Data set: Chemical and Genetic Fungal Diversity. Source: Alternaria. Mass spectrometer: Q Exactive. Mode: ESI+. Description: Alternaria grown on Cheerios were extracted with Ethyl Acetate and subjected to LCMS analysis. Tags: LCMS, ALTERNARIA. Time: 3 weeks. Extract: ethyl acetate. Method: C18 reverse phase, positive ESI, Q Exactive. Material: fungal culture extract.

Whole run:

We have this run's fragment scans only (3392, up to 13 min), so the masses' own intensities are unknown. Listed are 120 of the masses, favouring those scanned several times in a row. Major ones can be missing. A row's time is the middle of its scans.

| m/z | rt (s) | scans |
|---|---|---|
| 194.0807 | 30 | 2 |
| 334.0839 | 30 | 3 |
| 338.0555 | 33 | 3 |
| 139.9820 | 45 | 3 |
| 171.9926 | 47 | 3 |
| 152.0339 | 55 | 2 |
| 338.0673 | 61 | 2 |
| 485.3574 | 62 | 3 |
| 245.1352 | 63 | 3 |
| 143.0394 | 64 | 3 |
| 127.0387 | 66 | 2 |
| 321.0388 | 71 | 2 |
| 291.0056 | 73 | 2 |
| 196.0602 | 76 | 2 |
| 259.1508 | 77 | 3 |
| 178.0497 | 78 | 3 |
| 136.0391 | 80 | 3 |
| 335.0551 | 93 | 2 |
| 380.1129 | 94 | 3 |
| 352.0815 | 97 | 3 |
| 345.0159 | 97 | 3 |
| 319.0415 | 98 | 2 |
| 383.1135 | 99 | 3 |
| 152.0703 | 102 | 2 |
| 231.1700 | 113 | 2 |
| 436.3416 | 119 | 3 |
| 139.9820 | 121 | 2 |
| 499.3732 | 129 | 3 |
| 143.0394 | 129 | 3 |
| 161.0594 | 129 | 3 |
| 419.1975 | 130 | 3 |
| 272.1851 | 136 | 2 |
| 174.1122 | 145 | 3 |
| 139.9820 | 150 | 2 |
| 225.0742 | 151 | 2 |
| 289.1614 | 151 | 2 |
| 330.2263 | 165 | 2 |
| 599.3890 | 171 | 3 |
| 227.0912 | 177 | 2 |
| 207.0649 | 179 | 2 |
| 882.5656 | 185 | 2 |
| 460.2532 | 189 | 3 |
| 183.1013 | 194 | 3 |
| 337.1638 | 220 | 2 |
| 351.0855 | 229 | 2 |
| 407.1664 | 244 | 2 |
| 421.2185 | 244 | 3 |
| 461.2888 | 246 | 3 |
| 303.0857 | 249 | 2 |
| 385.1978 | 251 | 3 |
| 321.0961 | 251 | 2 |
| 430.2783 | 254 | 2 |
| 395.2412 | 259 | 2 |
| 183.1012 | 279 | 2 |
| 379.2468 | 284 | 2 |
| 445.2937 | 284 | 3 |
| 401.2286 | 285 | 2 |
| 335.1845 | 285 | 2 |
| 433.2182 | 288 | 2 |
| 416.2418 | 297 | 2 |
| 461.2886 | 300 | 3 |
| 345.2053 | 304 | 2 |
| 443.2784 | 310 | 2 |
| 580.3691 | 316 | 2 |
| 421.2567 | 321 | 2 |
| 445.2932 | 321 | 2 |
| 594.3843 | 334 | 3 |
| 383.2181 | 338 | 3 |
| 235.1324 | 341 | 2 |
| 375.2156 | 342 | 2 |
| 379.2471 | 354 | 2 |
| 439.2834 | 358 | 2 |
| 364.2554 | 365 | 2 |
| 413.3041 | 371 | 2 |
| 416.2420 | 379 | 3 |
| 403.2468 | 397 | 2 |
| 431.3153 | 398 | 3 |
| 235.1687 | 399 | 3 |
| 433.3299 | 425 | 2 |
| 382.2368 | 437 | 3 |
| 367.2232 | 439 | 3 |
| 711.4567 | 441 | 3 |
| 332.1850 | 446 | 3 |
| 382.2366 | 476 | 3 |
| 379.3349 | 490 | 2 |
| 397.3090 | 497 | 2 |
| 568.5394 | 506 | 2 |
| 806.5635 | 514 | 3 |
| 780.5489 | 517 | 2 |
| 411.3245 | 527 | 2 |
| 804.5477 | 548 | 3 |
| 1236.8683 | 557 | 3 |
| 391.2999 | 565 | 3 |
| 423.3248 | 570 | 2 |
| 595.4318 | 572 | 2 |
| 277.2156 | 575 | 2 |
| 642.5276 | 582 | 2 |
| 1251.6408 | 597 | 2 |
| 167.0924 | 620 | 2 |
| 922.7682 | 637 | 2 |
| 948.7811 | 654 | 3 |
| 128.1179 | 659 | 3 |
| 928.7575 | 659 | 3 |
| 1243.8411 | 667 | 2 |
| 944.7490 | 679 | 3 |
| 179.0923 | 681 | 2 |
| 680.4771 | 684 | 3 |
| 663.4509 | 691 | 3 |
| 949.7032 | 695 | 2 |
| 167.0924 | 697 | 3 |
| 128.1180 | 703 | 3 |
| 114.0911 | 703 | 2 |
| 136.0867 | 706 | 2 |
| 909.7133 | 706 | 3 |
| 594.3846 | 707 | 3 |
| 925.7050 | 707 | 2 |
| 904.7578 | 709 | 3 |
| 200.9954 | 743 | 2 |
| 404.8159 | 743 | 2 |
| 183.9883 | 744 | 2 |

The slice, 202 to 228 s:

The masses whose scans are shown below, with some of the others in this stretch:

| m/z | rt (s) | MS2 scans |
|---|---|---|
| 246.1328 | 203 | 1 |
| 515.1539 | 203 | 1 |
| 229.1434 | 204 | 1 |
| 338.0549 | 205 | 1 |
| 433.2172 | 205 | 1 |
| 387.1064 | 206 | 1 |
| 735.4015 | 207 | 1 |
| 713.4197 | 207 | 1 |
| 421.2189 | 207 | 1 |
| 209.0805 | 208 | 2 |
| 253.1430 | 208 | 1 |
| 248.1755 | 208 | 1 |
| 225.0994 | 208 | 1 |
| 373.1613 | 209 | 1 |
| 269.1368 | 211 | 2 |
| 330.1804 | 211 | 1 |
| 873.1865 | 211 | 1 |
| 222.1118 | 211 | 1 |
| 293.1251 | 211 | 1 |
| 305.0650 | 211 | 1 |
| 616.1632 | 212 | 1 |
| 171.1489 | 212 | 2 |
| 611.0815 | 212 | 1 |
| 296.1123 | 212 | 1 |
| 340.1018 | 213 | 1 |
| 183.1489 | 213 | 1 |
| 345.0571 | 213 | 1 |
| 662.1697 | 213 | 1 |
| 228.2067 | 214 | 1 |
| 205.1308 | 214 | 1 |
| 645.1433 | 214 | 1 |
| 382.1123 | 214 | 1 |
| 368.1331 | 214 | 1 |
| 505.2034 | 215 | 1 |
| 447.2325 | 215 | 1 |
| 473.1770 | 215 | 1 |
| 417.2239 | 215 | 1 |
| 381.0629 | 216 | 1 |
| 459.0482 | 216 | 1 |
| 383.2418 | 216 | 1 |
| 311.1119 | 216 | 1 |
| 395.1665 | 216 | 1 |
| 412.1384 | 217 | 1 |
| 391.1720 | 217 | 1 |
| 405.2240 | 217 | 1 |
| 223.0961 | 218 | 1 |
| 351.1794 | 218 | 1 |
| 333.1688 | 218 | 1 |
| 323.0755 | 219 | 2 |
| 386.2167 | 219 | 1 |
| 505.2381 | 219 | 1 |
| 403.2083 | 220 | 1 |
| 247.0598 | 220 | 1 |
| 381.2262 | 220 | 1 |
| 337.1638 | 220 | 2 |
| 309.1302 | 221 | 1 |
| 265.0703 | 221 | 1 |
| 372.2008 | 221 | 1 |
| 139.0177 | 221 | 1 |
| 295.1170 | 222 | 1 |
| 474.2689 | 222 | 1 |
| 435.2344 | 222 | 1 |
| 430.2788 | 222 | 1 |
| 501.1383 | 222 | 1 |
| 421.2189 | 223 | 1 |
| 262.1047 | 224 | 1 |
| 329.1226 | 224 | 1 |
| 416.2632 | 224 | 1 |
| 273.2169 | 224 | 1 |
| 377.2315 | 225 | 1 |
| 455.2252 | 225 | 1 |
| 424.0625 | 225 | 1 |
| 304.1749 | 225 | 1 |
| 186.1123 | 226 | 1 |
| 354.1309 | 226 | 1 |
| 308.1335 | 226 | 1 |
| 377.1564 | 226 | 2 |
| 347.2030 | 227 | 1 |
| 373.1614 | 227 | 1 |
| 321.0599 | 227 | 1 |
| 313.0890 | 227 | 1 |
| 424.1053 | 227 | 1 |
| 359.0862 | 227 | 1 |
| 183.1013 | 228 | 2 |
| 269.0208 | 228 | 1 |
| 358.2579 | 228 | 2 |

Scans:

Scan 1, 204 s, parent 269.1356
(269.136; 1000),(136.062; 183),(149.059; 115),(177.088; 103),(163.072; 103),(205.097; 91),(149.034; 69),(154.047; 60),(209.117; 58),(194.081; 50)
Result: Low-mass fragments fit 136.062 C5H6N5+.

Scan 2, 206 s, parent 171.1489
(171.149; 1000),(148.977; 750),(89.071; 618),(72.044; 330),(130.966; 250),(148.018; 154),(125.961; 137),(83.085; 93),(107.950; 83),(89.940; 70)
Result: Best ion formula, uncertain: C9H19N2O+.

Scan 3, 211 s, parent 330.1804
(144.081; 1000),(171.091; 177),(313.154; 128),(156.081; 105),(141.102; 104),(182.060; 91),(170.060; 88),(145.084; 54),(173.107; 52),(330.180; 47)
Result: C18H24N3O3+; most likely C18H23N3O3 as [M+H]+. No structure assigned. Estimated probability 0.99. Class: Carboxylic acids and derivatives.
Structure candidates for C18H23N3O3 [M+H]+, most likely first:
- CC(C)CC(NC(=O)C1Cc2c([nH]c3ccccc23)CN1)C(=O)O (in silico) (0.10)
- CCC(C)C(NC(=O)C1Cc2c([nH]c3ccccc23)CN1)C(=O)O (in silico) (0.03)
- none of these (0.87)
Peak formulas, by exact mass:
- m/z 330.180 C18H24N3O3+ (precursor)
- m/z 313.154 C18H21N2O3+ (loss of NH3)
- m/z 182.060 C12H8NO+
- m/z 173.107 C11H13N2+
- m/z 171.091 C11H11N2+
- m/z 170.060 C11H8NO+
- m/z 156.081 C11H10N+
- m/z 144.081 C10H10N+
- m/z 141.102 C7H13N2O+

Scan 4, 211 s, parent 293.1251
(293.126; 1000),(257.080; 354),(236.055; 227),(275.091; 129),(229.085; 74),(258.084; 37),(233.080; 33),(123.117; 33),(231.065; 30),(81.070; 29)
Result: Tentatively Quinolactacin A, CCC(C)C1N=C(O)c2c1n(C)c1ccccc1c2=O (C16H18N2O2, [M+Na]+). Estimated probability 0.64.
Structure candidates for C16H18N2O2 [M+Na]+, most likely first:
- Quinolactacin A, CCC(C)C1N=C(O)c2c1n(C)c1ccccc1c2=O (0.64)
- Quinolactacin E, CC(C)CC1NC(=O)c2c1n(C)c1ccccc1c2=O (0.05)
- none of these (0.31)
Peak formulas, by exact mass:
- m/z 293.126 C16H18N2NaO2+ (precursor)
- m/z 236.055 C12H9N2NaO2+•
- m/z 123.117 C9H15+
- m/z 81.070 C6H9+

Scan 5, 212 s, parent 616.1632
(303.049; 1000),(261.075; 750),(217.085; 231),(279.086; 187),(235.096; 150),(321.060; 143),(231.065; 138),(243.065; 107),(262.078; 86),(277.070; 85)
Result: C29H30NO14+; most likely C29H26O14 as [M+NH4]+. No structure assigned. This scan alone may not settle the call. Estimated probability 0.79.
Peak formulas, by exact mass:
- m/z 321.060 C15H13O8+
- m/z 303.049 C15H11O7+
- m/z 279.086 C14H15O6+
- m/z 277.070 C14H13O6+
- m/z 261.075 C14H13O5+
- m/z 243.065 C14H11O4+
- m/z 235.096 C13H15O4+
- m/z 231.065 C13H11O4+
- m/z 217.085 C13H13O3+

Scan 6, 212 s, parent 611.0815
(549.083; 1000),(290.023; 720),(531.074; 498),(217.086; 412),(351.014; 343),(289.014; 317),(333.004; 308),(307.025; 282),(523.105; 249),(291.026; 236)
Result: Not annotated.

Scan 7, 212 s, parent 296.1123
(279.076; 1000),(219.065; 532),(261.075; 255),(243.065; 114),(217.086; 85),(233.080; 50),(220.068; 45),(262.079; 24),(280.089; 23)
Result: Ion formula C14H18NO6+; adduct and structure open. This scan alone may not settle the call.

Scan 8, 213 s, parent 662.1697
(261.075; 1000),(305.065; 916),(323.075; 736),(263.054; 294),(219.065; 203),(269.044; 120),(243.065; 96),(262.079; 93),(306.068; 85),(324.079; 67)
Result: Best ion formula, uncertain: C30H32NO16+. Another ion of the same compound would help confirm this. Estimated probability 0.68.
Peak formulas, by exact mass:
- m/z 323.075 C15H15O8+
- m/z 305.065 C15H13O7+
- m/z 269.044 C15H9O5+
- m/z 263.054 C13H11O6+
- m/z 261.075 C14H13O5+
- m/z 243.065 C14H11O4+
- m/z 219.065 C12H11O4+

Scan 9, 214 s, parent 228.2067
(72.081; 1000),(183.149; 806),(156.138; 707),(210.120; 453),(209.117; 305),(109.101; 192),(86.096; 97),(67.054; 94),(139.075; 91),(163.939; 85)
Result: Ion formula C12H26N3O+; adduct and structure open. This scan alone may not settle the call. Estimated probability 0.94.
Peak formulas, by exact mass:
- m/z 183.149 C10H19N2O+ (loss of C2H7N)
- m/z 156.138 C9H18NO+ (loss of C3H8N2)
- m/z 109.101 C8H13+
- m/z 86.096 C5H12N+
- m/z 72.081 C4H10N+
- m/z 67.054 C5H7+

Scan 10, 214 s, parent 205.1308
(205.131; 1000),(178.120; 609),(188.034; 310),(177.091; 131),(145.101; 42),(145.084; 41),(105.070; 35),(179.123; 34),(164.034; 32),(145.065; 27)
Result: Best ion formula, uncertain: C10H18N2NaO+. This scan alone may not settle the call. Estimated probability 0.81.
Peak formulas, by exact mass:
- m/z 205.131 C10H18N2NaO+ (precursor)
- m/z 178.120 C9H17NNaO+ (loss of HCN)
- m/z 105.070 C8H9+

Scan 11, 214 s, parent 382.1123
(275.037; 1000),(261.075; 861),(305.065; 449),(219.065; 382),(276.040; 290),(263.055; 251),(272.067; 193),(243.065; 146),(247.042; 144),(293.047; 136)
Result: C17H20NO9+; most likely C17H16O9 as [M+NH4]+. No structure assigned. Estimated probability 0.90.
Peak formulas, by exact mass:
- m/z 305.065 C15H13O7+ (loss of C2H7NO2)
- m/z 272.067 C15H12O5+•
- m/z 263.055 C13H11O6+
- m/z 261.075 C14H13O5+
- m/z 243.065 C14H11O4+
- m/z 219.065 C12H11O4+

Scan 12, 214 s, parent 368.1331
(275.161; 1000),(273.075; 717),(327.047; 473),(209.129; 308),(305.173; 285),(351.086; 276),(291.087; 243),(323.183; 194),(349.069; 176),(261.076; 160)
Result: Best ion formula, uncertain: C17H22NO8+.

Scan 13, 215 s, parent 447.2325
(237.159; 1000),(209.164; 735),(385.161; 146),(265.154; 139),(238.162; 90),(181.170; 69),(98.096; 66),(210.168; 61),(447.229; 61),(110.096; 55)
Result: Low-mass fragments fit 110.096 C7H12N+, 98.096 C6H12N+.

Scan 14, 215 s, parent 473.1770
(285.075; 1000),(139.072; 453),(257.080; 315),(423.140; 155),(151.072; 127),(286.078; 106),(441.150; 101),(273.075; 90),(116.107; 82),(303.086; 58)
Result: C23H30NaO9+; most likely C23H30O9 as [M+Na]+. No structure assigned. This scan alone may not settle the call. Estimated probability 0.87.
Peak formulas, by exact mass:
- m/z 441.150 C22H26NaO8+ (loss of CH4O)
- m/z 303.086 C16H15O6+
- m/z 285.075 C16H13O5+
- m/z 273.075 C15H13O5+
- m/z 257.080 C15H13O4+
- m/z 151.072 C7H12NaO2+
- m/z 139.072 C6H12NaO2+

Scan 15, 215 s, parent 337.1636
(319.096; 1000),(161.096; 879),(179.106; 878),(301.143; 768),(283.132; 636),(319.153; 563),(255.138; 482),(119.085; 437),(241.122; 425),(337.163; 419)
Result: C18H25O6+; most likely C18H24O6 as [M+H]+. No structure assigned. Estimated probability 0.78.
Peak formulas, by exact mass:
- m/z 337.163 C18H25O6+ (precursor)
- m/z 319.153 C18H23O5+ (loss of H2O)
- m/z 301.143 C18H21O4+ (loss of 2 H2O)
- m/z 283.132 C18H19O3+ (loss of 3 H2O)
- m/z 255.138 C17H19O2+
- m/z 241.122 C16H17O2+
- m/z 179.106 C11H15O2+
- m/z 161.096 C11H13O+
- m/z 119.085 C9H11+

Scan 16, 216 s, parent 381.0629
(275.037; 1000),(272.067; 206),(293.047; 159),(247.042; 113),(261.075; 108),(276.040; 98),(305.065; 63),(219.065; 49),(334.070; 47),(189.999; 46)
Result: C17H17O8S+; most likely C17H16O8S as [M+H]+. No structure assigned. Estimated probability 0.93.
Peak formulas, by exact mass:
- m/z 305.065 C15H13O7+ (loss of C2H4OS)
- m/z 293.047 C14H13O5S+ (loss of C3H4O3)
- m/z 275.037 C14H11O4S+
- m/z 272.067 C15H12O5+•
- m/z 261.075 C14H13O5+
- m/z 247.042 C13H11O3S+
- m/z 219.065 C12H11O4+

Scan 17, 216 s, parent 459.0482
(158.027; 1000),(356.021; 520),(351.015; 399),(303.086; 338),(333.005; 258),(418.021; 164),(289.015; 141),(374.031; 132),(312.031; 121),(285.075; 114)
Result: Ranked ion formulas (unconfirmed): C20H15N2O9S+, score 0.23.

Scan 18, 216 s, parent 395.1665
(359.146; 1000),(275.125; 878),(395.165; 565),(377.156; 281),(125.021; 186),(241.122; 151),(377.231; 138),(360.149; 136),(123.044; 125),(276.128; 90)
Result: C18H28NaO8+; most likely C18H28O8 as [M+Na]+. No structure assigned. Estimated probability 0.79.
Peak formulas, by exact mass:
- m/z 395.165 C18H28NaO8+ (precursor)
- m/z 377.156 C18H26NaO7+ (loss of H2O)
- m/z 275.125 C14H20NaO4+
- m/z 241.122 C16H17O2+
- m/z 125.021 C4H6NaO3+
- m/z 123.044 C7H7O2+

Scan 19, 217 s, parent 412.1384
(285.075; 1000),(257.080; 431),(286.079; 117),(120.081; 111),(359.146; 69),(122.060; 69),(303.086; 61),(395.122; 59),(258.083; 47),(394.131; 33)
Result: Best ion formula, uncertain: C22H22NO7+. Estimated probability 0.59.
Peak formulas, by exact mass:
- m/z 303.086 C16H15O6+
- m/z 285.075 C16H13O5+
- m/z 257.080 C15H13O4+
- m/z 122.060 C7H8NO+
- m/z 120.081 C8H10N+

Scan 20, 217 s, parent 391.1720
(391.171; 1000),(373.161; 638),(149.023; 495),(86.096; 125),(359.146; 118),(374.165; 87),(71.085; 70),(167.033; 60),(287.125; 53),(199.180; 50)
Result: Precursor loses H2O to 373.161, CH4O to 359.146. Low-mass fragments fit 86.096 C5H12N+, 71.085 C5H11+.

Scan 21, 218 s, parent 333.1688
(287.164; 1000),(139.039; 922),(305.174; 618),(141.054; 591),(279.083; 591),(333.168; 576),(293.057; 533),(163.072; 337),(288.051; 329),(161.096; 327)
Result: Best ion formula, uncertain: C19H25O5+. Another ion of the same compound would help confirm this. Estimated probability 0.82.
Peak formulas, by exact mass:
- m/z 333.168 C19H25O5+ (precursor)
- m/z 305.174 C18H25O4+ (loss of CO)
- m/z 287.164 C18H23O3+ (loss of CH2O2)
- m/z 161.096 C11H13O+
- m/z 141.054 C7H9O3+
- m/z 139.039 C7H7O3+

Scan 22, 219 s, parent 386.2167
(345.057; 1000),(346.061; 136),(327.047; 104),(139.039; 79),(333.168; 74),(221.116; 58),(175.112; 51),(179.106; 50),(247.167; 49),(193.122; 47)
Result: Ion formula C19H32NO7+; adduct and structure open. This scan alone may not settle the call. Some main peaks are unassigned, so the spectrum may be mixed.

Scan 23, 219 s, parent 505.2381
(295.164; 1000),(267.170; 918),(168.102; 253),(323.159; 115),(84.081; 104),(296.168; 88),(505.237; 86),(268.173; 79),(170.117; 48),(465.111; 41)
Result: Low-mass fragments fit 84.081 C5H10N+. Ranked ion formulas (unconfirmed): C23H41N2O6S2+, score 0.16.

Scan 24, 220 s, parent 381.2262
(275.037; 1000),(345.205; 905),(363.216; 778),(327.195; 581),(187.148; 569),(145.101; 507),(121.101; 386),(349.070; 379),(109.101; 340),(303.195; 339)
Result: Best ion formula, uncertain: C21H33O6+. Estimated probability 0.82.
Peak formulas, by exact mass:
- m/z 363.216 C21H31O5+ (loss of H2O)
- m/z 345.205 C21H29O4+ (loss of 2 H2O)
- m/z 327.195 C21H27O3+ (loss of 3 H2O)
- m/z 303.195 C19H27O3+ (loss of C2H6O3)
- m/z 187.148 C14H19+
- m/z 145.101 C11H13+
- m/z 109.101 C8H13+

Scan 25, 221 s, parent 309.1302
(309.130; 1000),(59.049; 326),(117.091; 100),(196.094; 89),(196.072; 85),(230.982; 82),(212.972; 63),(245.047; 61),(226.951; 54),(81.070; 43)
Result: Tentatively C=C(C)C(=O)OCCOCCOCCOC(=O)C(=C)C (C14H22O6, [M+Na]+). Another ion of the same compound would help confirm this. Estimated probability 0.56.
Peak formulas, by exact mass:
- m/z 309.130 C14H22NaO6+ (precursor)
- m/z 117.091 C6H13O2+
- m/z 81.070 C6H9+
- m/z 59.049 C3H7O+

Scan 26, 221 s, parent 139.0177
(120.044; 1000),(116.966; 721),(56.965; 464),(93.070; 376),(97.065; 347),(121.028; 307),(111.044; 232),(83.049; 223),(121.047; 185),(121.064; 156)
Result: Unassigned.

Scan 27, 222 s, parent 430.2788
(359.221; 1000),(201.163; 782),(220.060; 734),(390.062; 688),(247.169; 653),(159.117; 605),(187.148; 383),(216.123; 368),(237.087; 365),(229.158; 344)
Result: Best ion formula, uncertain: C22H40NO7+. Estimated probability 0.77.
Peak formulas, by exact mass:
- m/z 359.221 C22H31O4+
- m/z 229.158 C16H21O+
- m/z 220.060 C11H10NO4+
- m/z 216.123 C10H18NO4+
- m/z 201.163 C15H21+
- m/z 187.148 C14H19+
- m/z 159.117 C12H15+

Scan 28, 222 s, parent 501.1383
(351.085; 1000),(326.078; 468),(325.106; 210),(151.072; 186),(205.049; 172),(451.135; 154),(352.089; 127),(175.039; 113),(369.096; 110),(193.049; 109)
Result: C25H25O11+; most likely C25H24O11 as [M+H]+. No structure assigned. Estimated probability 0.74.
Peak formulas, by exact mass:
- m/z 369.096 C20H17O7+
- m/z 351.085 C20H15O6+
- m/z 326.078 C18H14O6+•
- m/z 325.106 C19H17O5+
- m/z 205.049 C11H9O4+
- m/z 193.049 C10H9O4+
- m/z 175.039 C10H7O3+

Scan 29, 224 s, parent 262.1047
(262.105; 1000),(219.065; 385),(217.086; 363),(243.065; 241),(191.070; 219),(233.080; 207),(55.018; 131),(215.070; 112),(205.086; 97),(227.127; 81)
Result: Best ion formula, uncertain: C12H17NNaO4+. This scan alone may not settle the call.

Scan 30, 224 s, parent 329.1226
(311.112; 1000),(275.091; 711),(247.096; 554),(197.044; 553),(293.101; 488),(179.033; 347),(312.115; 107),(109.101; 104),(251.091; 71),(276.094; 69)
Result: C15H21O8+; most likely C15H20O8 as [M+H]+. No structure assigned. Estimated probability 0.93.
Peak formulas, by exact mass:
- m/z 311.112 C15H19O7+ (loss of H2O)
- m/z 293.101 C15H17O6+ (loss of 2 H2O)
- m/z 275.091 C15H15O5+ (loss of 3 H2O)
- m/z 251.091 C13H15O5+ (loss of C2H6O3)
- m/z 247.096 C14H15O4+
- m/z 197.044 C9H9O5+
- m/z 179.033 C9H7O4+
- m/z 109.101 C8H13+

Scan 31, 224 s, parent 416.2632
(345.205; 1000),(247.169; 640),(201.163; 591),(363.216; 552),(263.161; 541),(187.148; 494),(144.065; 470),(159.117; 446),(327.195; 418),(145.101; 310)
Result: Ion formula C21H38NO7+; adduct and structure open. Estimated probability 0.93.
Peak formulas, by exact mass:
- m/z 363.216 C21H31O5+ (loss of 2 H2O + NH3)
- m/z 345.205 C21H29O4+
- m/z 327.195 C21H27O3+
- m/z 201.163 C15H21+
- m/z 187.148 C14H19+
- m/z 159.117 C12H15+
- m/z 145.101 C11H13+

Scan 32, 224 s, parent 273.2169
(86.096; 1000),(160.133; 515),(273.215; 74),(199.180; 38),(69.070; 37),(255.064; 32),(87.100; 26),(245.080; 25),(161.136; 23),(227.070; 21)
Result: C14H29N2O3+; most likely C14H28N2O3 as [M+H]+. No structure assigned. Estimated probability 0.99.
Peak formulas, by exact mass:
- m/z 273.215 C14H29N2O3+ (precursor)
- m/z 160.133 C8H18NO2+
- m/z 86.096 C5H12N+

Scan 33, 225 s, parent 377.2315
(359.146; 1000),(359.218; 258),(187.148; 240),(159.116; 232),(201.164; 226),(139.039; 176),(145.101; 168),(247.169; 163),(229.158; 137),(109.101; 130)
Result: Ion formula C22H33O5+; adduct and structure open. Estimated probability 0.99.
Peak formulas, by exact mass:
- m/z 247.169 C16H23O2+
- m/z 229.158 C16H21O+
- m/z 201.164 C15H21+
- m/z 187.148 C14H19+
- m/z 159.116 C12H15+
- m/z 145.101 C11H13+
- m/z 139.039 C7H7O3+
- m/z 109.101 C8H13+

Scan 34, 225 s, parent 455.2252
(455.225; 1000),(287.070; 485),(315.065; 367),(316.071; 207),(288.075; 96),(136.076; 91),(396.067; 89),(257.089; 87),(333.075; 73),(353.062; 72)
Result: Best ion formula, uncertain: C21H36NaO9+. This scan alone may not settle the call. Some main peaks are unassigned, so the spectrum may be mixed.

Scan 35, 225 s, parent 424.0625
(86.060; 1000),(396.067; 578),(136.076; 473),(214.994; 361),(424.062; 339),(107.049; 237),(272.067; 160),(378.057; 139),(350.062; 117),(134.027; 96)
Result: C17H18N3O6S2+; most likely C17H17N3O6S2 as [M+H]+. No structure assigned. Estimated probability 0.88.
Peak formulas, by exact mass:
- m/z 424.062 C17H18N3O6S2+ (precursor)
- m/z 396.067 C16H18N3O5S2+ (loss of CO)
- m/z 378.057 C16H16N3O4S2+ (loss of CH2O2)
- m/z 350.062 C15H16N3O3S2+ (loss of C2H2O3)
- m/z 136.076 C8H10NO+
- m/z 134.027 C4H8NO2S+
- m/z 107.049 C7H7O+
- m/z 86.060 C4H8NO+

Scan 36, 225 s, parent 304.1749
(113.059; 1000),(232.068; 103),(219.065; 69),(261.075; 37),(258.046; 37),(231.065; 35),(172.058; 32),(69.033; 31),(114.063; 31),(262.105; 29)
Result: Tentatively C=C(C)C(=O)OCCOCCOCCOC(=O)C(=C)C (C14H22O6, [M+NH4]+). Estimated probability 0.63. Class: Carboxylic acids and derivatives.
Structure candidates for C14H22O6 [M+NH4]+, most likely first:
- C=C(C)C(=O)OCCOCCOCCOC(=O)C(=C)C (0.63)
- CC=CC(=O)OCCOCCOCCOC(=O)C=CC (0.03)
- none of these (0.34)
Peak formulas, by exact mass:
- m/z 113.059 C6H9O2+

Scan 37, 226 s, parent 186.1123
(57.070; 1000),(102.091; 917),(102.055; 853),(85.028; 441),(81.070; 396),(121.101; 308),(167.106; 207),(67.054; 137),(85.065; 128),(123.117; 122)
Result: C9H16NO3+; most likely C9H15NO3 as [M+H]+. No structure assigned. Estimated probability 0.82.
Structure candidates for C9H15NO3 [M+H]+, most likely first:
- CC(=O)CC(=O)NC(=O)CC(C)C (in silico) (0.07)
- 2-methyl-N-(3-oxobutanoyl)butanamide, CCC(C)C(=O)NC(=O)CC(C)=O (0.06)
- N-(3-oxobutanoyl)pentanamide, CCCCC(=O)NC(=O)CC(C)=O (0.04)
- none of these (0.83)
Peak formulas, by exact mass:
- m/z 102.091 C5H12NO+ (loss of C4H4O2)
- m/z 102.055 C4H8NO2+ (loss of C5H8O)
- m/z 85.065 C5H9O+
- m/z 85.028 C4H5O2+
- m/z 81.070 C6H9+
- m/z 67.054 C5H7+
- m/z 57.070 C4H9+

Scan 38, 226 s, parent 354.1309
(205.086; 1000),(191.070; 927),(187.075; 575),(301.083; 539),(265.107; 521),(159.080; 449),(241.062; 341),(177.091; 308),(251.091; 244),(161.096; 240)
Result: Likely calcium adduct ion: CaC11H26N2O8+. Estimated probability 0.66.

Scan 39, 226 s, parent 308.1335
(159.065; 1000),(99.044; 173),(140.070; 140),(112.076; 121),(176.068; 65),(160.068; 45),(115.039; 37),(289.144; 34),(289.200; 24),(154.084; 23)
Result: C12H22NO8+; most likely C12H18O8 as [M+NH4]+. No structure assigned. Estimated probability 0.96.
Peak formulas, by exact mass:
- m/z 159.065 C7H11O4+
- m/z 99.044 C5H7O2+

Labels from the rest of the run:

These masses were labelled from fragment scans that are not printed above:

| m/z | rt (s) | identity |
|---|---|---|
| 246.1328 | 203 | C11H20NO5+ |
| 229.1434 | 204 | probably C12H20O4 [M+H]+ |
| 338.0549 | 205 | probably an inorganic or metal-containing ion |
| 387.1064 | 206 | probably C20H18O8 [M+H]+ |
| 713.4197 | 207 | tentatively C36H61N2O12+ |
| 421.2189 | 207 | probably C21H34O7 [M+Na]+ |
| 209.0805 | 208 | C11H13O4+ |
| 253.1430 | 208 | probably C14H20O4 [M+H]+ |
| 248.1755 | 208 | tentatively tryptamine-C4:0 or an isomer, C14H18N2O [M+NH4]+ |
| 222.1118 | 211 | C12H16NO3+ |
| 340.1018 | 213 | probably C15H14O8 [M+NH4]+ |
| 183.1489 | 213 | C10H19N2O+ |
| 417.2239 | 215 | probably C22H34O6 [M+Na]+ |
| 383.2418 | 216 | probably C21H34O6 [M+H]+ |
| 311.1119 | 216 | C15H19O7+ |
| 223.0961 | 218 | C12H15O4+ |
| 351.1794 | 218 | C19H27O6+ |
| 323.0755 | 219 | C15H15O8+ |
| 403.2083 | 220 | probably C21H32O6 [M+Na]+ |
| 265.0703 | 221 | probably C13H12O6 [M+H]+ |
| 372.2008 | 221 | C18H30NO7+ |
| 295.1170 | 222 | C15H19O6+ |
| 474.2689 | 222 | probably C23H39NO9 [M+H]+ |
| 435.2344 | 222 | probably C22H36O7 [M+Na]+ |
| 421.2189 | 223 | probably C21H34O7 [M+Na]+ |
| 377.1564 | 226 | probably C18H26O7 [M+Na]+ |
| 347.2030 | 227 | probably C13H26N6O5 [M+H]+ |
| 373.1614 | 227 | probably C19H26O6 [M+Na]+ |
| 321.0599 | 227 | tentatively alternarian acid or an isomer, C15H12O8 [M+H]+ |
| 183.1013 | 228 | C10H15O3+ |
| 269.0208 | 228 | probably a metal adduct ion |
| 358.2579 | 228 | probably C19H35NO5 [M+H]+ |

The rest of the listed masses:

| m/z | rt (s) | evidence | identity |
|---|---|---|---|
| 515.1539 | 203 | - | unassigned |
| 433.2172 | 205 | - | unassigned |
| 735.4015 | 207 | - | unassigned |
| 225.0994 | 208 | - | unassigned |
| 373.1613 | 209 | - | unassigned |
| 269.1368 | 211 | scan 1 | unassigned |
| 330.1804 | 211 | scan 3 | probably C18H23N3O3 [M+H]+ |
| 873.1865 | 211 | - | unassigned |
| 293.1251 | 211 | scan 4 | tentatively Quinolactacin A, C16H18N2O2 [M+Na]+ |
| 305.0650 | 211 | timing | probably [M+H-H2O]+ of the molecule that gives 340.1018 (C15H14O8) |
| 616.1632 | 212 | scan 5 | probably C29H26O14 [M+NH4]+ |
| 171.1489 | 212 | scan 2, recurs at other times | tentatively C9H19N2O+ (perhaps background, or a peak's tail) |
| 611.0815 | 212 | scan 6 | unassigned |
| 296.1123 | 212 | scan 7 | probably C14H18NO6+ |
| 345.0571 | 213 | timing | probably [M+Na]+ of the molecule that gives 340.1018 (C15H14O8) |
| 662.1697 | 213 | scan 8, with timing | probably [2M+NH4]+ of the molecule that gives 340.1018 (C15H14O8) |
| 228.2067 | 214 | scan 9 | probably C12H26N3O+ |
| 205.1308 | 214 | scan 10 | tentatively C10H18N2NaO+ |
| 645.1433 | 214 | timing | probably [2M+H]+ of the molecule that gives 340.1018 (C15H14O8) |
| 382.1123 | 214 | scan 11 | probably C17H16O9 [M+NH4]+ |
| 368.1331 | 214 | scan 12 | tentatively C17H22NO8+ |
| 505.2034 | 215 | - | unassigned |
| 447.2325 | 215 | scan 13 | unassigned |
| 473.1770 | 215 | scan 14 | probably C23H30O9 [M+Na]+ |
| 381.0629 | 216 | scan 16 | probably C17H16O8S [M+H]+ |
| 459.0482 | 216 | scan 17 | unassigned |
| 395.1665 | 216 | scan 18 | probably C18H28O8 [M+Na]+ |
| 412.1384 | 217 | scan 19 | tentatively C22H22NO7+ |
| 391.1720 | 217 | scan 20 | unassigned |
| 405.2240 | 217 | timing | probably [M+Na]+ of the molecule that gives 383.2418 (C21H34O6) |
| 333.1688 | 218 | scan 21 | tentatively C19H25O5+ |
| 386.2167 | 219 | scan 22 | probably C19H32NO7+ (the spectrum may be mixed) |
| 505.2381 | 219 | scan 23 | unassigned |
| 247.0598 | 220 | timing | probably [M+H-H2O]+ of the molecule that gives 265.0703 (C13H12O6) |
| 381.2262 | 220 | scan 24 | tentatively C21H33O6+ |
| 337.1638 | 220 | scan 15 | probably C18H24O6 [M+H]+ |
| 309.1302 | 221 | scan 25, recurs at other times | tentatively C=C(C)C(=O)OCCOCCOCCOC(=O)C(=C)C, C14H22O6 [M+Na]+, usually a lab contaminant (perhaps background, or a peak's tail) |
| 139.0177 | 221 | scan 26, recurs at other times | unassigned (perhaps background, or a peak's tail) |
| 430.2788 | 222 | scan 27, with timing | probably [M+NH4]+ of the molecule that gives 435.2344 (C22H36O7) |
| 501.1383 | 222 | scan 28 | probably C25H24O11 [M+H]+ |
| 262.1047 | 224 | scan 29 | tentatively C12H17NNaO4+ |
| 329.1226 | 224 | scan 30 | probably C15H20O8 [M+H]+ |
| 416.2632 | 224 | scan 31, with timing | probably [M+NH4]+ of the molecule that gives 421.2189 (C21H34O7) |
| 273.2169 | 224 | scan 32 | probably C14H28N2O3 [M+H]+ |
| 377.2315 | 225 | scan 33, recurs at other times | C22H33O5+ (perhaps background, or a peak's tail) |
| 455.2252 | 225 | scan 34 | tentatively C21H36NaO9+ (the spectrum may be mixed) |
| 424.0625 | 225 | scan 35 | probably C17H17N3O6S2 [M+H]+ |
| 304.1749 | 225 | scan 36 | tentatively C=C(C)C(=O)OCCOCCOCCOC(=O)C(=C)C, C14H22O6 [M+NH4]+, usually a lab contaminant |
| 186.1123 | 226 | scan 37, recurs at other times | probably C9H15NO3 [M+H]+ (perhaps background, or a peak's tail) |
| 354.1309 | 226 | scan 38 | probably a calcium adduct ion |
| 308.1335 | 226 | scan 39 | probably C12H18O8 [M+NH4]+ |
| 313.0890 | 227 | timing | probably [M+Na]+ of the molecule that gives 308.1335 (C12H18O8) |
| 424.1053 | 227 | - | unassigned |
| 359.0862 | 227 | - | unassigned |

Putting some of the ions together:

- At 213 s, 5 masses probably come from one molecule, C15H14O8: 340.1018 [M+NH4]+, 345.0571 [M+Na]+, 305.0650 [M+H-H2O]+, 645.1433 [2M+H]+ and 662.1697 [2M+NH4]+.
- At 216 s, 2 masses probably come from one molecule, C21H34O6: 383.2418 [M+H]+ and 405.2240 [M+Na]+.
- At 221 s, 2 masses probably come from one molecule, C13H12O6: 265.0703 [M+H]+ and 247.0598 [M+H-H2O]+.
- At 222 s, 2 masses probably come from one molecule, C22H36O7: 435.2344 [M+Na]+ and 430.2788 [M+NH4]+.
- At 223 s, 2 masses probably come from one molecule, C21H34O7: 421.2189 [M+Na]+ and 416.2632 [M+NH4]+.
- At 226 s, 2 masses probably come from one molecule, C12H18O8: 308.1335 [M+NH4]+ and 313.0890 [M+Na]+.